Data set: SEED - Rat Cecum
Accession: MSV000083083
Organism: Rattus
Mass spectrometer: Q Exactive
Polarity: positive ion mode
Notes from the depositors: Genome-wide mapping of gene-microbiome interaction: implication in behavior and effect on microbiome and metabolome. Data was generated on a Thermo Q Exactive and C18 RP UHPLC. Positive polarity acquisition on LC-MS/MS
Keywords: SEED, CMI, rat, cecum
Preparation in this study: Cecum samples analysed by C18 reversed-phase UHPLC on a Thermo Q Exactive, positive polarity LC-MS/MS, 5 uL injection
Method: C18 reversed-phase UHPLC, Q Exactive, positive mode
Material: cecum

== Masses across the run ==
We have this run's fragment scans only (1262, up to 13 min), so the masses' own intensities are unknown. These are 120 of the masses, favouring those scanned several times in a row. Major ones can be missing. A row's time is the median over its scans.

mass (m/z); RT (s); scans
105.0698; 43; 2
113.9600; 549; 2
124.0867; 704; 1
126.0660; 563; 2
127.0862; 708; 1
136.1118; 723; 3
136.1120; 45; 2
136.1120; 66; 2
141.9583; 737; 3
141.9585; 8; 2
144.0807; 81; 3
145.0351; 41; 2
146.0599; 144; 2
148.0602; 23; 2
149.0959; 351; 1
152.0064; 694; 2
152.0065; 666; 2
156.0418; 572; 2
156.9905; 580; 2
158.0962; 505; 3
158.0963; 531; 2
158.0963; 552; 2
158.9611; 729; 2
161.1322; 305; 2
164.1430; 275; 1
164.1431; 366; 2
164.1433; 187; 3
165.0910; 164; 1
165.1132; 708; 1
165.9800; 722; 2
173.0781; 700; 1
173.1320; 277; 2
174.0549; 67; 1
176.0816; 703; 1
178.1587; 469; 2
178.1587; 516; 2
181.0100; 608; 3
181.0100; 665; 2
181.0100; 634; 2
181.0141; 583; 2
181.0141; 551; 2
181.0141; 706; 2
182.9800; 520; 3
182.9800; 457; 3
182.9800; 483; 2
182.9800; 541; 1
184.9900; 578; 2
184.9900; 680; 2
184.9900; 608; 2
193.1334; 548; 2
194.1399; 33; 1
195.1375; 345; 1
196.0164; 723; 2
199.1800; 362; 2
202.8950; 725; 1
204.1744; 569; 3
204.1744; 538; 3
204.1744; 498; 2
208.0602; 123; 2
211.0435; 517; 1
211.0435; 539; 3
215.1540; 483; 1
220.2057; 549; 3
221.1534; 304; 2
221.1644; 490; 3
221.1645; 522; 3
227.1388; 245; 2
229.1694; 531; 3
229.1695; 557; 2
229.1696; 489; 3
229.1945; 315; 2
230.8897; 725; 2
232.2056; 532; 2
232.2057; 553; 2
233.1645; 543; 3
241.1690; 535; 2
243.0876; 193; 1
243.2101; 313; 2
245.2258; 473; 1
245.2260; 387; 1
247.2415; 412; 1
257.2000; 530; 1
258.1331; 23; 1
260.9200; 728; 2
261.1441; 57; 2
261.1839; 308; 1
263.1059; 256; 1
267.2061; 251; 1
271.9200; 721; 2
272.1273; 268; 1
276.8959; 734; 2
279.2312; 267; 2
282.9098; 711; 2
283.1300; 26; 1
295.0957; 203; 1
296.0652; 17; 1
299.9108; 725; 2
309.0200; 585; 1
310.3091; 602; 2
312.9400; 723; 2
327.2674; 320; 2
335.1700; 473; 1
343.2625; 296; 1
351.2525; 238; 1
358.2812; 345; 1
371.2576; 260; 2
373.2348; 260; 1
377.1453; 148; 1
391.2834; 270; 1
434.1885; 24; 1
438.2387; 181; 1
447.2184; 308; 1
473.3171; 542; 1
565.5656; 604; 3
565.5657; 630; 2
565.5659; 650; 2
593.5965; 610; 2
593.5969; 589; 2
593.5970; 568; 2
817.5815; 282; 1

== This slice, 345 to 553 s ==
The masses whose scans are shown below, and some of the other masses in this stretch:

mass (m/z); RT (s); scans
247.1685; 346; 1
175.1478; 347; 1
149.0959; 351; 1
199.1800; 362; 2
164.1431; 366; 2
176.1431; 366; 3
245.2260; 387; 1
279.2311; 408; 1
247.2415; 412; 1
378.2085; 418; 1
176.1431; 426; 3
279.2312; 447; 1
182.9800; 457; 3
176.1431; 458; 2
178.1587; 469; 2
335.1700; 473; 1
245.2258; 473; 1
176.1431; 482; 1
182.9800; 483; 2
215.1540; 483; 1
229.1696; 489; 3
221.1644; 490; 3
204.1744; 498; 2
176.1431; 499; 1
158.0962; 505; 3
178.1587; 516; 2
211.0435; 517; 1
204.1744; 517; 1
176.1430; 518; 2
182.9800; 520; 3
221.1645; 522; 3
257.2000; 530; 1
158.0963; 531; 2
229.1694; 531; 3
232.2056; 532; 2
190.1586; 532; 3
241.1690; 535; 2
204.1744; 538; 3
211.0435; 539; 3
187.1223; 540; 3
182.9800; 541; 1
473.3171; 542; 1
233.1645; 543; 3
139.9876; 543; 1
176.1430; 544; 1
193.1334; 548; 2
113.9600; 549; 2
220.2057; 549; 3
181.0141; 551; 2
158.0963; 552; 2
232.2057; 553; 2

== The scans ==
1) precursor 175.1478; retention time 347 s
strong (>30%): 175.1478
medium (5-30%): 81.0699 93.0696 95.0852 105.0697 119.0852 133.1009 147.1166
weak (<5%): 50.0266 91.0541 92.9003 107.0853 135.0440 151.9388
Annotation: The ion is C13H19+. (p = 1.00).
Peak formulas, by exact mass: 81.0699 C6H9+ | 91.0541 C7H7+ | 93.0696 C7H9+ | 95.0852 C7H11+ | 105.0697 C8H9+ | 107.0853 C8H11+ | 119.0852 C9H11+ | 133.1009 C10H13+ | 147.1166 C11H15+ | 175.1478 C13H19+ precursor

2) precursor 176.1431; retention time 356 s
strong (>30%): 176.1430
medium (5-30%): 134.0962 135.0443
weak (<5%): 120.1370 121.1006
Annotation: The ion is C12H18N+. (p = 0.99).
Peak formulas, by exact mass: 121.1006 C9H13+ | 134.0962 C9H12N+ | 176.1430 C12H18N+ precursor

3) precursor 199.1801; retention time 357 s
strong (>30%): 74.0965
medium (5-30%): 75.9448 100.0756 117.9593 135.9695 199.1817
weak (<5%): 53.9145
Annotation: Likely formula C11H22N2O ([M+H]+, ion C11H23N2O+). (p = 0.98). Likely class: Organic carbonic acids and derivatives.
Peak formulas, by exact mass: 74.0965 C4H12N+ | 100.0756 C5H10NO+ | 199.1817 C11H23N2O+ precursor
Ranked candidates for C11H22N2O [M+H]+: 3-cyclohexyl-1,1-diethylurea, CCN(CC)C(=O)NC1CCCCC1: 0.35 | something else: 0.65

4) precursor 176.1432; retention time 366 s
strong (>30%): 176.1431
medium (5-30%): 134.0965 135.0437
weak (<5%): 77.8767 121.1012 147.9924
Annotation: The ion is C12H18N+. (p = 0.97).
Peak formulas, by exact mass: 121.1012 C9H13+ | 134.0965 C9H12N+ | 176.1431 C12H18N+ precursor

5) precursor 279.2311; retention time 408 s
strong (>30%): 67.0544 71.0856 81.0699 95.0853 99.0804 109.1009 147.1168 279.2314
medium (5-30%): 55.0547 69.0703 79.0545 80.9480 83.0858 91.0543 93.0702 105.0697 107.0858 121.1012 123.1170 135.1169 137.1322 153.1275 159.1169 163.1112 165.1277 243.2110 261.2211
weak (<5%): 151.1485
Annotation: The ion is C18H31O2+. Possibly formed in the source. (p = 1.00).
Peak formulas, by exact mass: 55.0547 C4H7+ | 67.0544 C5H7+ | 69.0703 C5H9+ | 71.0856 C5H11+ | 79.0545 C6H7+ | 81.0699 C6H9+ | 83.0858 C6H11+ | 91.0543 C7H7+ | 93.0702 C7H9+ | 95.0853 C7H11+ | 99.0804 C6H11O+ | 105.0697 C8H9+ | 107.0858 C8H11+ | 109.1009 C8H13+ | 121.1012 C9H13+ | 123.1170 C9H15+ | 135.1169 C10H15+ | 137.1322 C10H17+ | 147.1168 C11H15+ | 151.1485 C11H19+ | 153.1275 C10H17O+ | 163.1112 C11H15O+ | 165.1277 C11H17O+ | 243.2110 C18H27+ | 261.2211 C18H29O+ | 279.2314 C18H31O2+ precursor

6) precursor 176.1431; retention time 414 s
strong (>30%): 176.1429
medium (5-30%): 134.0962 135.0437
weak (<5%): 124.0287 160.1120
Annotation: The ion is C12H18N+. (p = 0.98).
Peak formulas, by exact mass: 134.0962 C9H12N+ | 160.1120 C11H14N+ | 176.1429 C12H18N+ precursor

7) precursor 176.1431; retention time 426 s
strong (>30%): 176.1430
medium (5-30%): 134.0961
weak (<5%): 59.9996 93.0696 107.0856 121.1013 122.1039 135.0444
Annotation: The ion is C12H18N+. (p = 0.99).
Peak formulas, by exact mass: 93.0696 C7H9+ | 107.0856 C8H11+ | 121.1013 C9H13+ | 134.0961 C9H12N+ | 176.1430 C12H18N+ precursor

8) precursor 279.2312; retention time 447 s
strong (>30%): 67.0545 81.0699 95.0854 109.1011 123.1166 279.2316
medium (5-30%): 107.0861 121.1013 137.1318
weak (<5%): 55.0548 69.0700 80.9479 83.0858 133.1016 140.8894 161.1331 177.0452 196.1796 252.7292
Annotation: The ion is C18H31O2+. (p = 1.00).
Peak formulas, by exact mass: 67.0545 C5H7+ | 69.0700 C5H9+ | 81.0699 C6H9+ | 95.0854 C7H11+ | 107.0861 C8H11+ | 109.1011 C8H13+ | 121.1013 C9H13+ | 123.1166 C9H15+ | 133.1016 C10H13+ | 137.1318 C10H17+ | 279.2316 C18H31O2+ precursor

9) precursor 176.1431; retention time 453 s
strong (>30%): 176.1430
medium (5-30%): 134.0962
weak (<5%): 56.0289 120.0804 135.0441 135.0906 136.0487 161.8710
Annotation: The ion is C12H18N+. (p = 0.98).
Peak formulas, by exact mass: 120.0804 C8H10N+ | 134.0962 C9H12N+ | 176.1430 C12H18N+ precursor

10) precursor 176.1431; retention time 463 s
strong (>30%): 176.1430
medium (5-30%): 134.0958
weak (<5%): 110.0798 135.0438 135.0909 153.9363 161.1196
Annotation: The ion is C12H18N+. (p = 1.00).
Peak formulas, by exact mass: 134.0958 C9H12N+ | 161.1196 C11H15N+• | 176.1430 C12H18N+ precursor

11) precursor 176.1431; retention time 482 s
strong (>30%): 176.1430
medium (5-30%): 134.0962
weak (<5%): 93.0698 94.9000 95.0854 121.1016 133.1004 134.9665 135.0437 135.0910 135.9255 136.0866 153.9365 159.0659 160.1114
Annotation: The ion is C12H18N+. (p = 1.00).
Peak formulas, by exact mass: 93.0698 C7H9+ | 95.0854 C7H11+ | 121.1016 C9H13+ | 133.1004 C10H13+ | 134.0962 C9H12N+ | 160.1114 C11H14N+ | 176.1430 C12H18N+ precursor

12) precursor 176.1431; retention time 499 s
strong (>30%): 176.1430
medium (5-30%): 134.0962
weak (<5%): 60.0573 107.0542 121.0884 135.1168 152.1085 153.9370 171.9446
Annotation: The ion is C12H18N+. (p = 0.93).
Peak formulas, by exact mass: 134.0962 C9H12N+ | 135.1168 C10H15+ | 176.1430 C12H18N+ precursor

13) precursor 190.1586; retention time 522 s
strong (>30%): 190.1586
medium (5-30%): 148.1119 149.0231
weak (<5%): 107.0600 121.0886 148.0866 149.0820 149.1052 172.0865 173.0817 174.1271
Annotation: The ion is C13H20N+. (p = 1.00).
Peak formulas, by exact mass: 148.1119 C10H14N+ | 174.1271 C12H16N+ | 190.1586 C13H20N+ precursor
Ranked candidates for C13H19N [M+H]+: 3,3-dimethyl-6-propan-2-yl-1,2-dihydroindole, CC(C)c1ccc2c(c1)NCC2(C)C: 0.04 | 2-methyl-8-propan-2-yl-1,2,3,4-tetrahydroquinoline, CC1CCc2cccc(C(C)C)c2N1: 0.04 | 3,3-dimethyl-7-propan-2-yl-1,2-dihydroindole, CC(C)c1cccc2c1NCC2(C)C: 0.04 | something else: 0.88

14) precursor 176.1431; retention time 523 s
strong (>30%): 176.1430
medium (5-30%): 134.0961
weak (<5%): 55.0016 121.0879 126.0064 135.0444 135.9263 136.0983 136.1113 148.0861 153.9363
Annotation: The ion is C12H18N+. (p = 1.00).
Peak formulas, by exact mass: 134.0961 C9H12N+ | 136.1113 C9H14N+ | 176.1430 C12H18N+ precursor

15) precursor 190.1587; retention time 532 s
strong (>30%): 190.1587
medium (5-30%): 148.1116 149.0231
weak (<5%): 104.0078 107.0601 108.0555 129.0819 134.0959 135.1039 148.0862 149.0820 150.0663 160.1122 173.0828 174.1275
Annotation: The ion is C13H20N+. (p = 1.00).
Peak formulas, by exact mass: 134.0959 C9H12N+ | 148.1116 C10H14N+ | 160.1122 C11H14N+ | 174.1275 C12H16N+ | 190.1587 C13H20N+ precursor

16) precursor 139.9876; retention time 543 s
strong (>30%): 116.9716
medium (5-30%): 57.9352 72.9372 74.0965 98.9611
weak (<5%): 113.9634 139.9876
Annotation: Probably not a sample metabolite as such: nickel adduct ion, NiC4H6N2+. (p = 0.60)

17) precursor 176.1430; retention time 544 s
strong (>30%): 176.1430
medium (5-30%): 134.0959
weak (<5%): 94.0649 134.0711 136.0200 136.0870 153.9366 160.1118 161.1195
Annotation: The ion is C12H18N+. (p = 1.00).
Peak formulas, by exact mass: 94.0649 C6H8N+ | 134.0959 C9H12N+ | 160.1118 C11H14N+ | 176.1430 C12H18N+ precursor

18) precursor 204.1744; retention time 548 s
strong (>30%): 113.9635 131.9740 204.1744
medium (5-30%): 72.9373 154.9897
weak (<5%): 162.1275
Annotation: Best ion formula, uncertain: C14H22N+. This spectrum alone may not be enough to confirm it. Some main peaks are unassigned, so the spectrum may be mixed.

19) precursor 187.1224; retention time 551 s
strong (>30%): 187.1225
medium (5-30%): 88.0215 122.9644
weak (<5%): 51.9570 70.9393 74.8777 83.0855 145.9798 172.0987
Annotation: Best ion formula, uncertain: C12H15N2+. Another ion of the same compound would help confirm this.

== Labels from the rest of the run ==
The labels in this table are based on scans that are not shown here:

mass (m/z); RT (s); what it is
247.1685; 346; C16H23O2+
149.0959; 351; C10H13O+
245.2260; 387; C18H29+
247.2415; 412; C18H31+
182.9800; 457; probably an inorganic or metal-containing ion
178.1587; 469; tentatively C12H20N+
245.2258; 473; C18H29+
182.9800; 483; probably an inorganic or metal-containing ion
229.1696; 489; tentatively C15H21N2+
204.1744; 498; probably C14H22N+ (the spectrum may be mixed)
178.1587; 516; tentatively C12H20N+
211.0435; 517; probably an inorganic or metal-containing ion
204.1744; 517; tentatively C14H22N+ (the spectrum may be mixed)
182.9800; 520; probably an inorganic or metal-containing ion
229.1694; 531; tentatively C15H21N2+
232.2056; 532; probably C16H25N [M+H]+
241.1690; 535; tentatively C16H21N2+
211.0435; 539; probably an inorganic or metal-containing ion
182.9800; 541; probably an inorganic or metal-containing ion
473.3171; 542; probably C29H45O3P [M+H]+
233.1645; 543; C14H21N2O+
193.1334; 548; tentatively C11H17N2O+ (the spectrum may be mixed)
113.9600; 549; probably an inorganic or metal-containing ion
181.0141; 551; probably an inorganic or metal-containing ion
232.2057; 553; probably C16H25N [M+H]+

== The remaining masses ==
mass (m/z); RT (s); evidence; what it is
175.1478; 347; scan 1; C13H19+
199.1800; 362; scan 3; probably C11H22N2O [M+H]+
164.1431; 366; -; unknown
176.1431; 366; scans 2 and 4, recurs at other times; C12H18N+ (perhaps background, or a peak's tail)
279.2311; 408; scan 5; C18H31O2+
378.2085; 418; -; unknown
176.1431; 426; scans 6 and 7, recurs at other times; C12H18N+ (perhaps background, or a peak's tail)
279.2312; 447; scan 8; C18H31O2+
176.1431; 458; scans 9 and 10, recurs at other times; C12H18N+ (perhaps background, or a peak's tail)
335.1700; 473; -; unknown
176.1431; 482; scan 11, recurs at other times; C12H18N+ (perhaps background, or a peak's tail)
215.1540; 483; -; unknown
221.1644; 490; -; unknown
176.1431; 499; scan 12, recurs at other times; C12H18N+ (perhaps background, or a peak's tail)
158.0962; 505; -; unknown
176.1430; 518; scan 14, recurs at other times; C12H18N+ (perhaps background, or a peak's tail)
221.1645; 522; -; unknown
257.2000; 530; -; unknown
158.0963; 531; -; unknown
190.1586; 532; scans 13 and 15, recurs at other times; C13H20N+ (perhaps background, or a peak's tail)
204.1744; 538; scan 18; tentatively C14H22N+ (the spectrum may be mixed)
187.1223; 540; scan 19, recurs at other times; tentatively C12H15N2+ (perhaps background, or a peak's tail)
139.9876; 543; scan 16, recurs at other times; probably a nickel adduct ion (perhaps background, or a peak's tail)
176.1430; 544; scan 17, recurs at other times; C12H18N+ (perhaps background, or a peak's tail)
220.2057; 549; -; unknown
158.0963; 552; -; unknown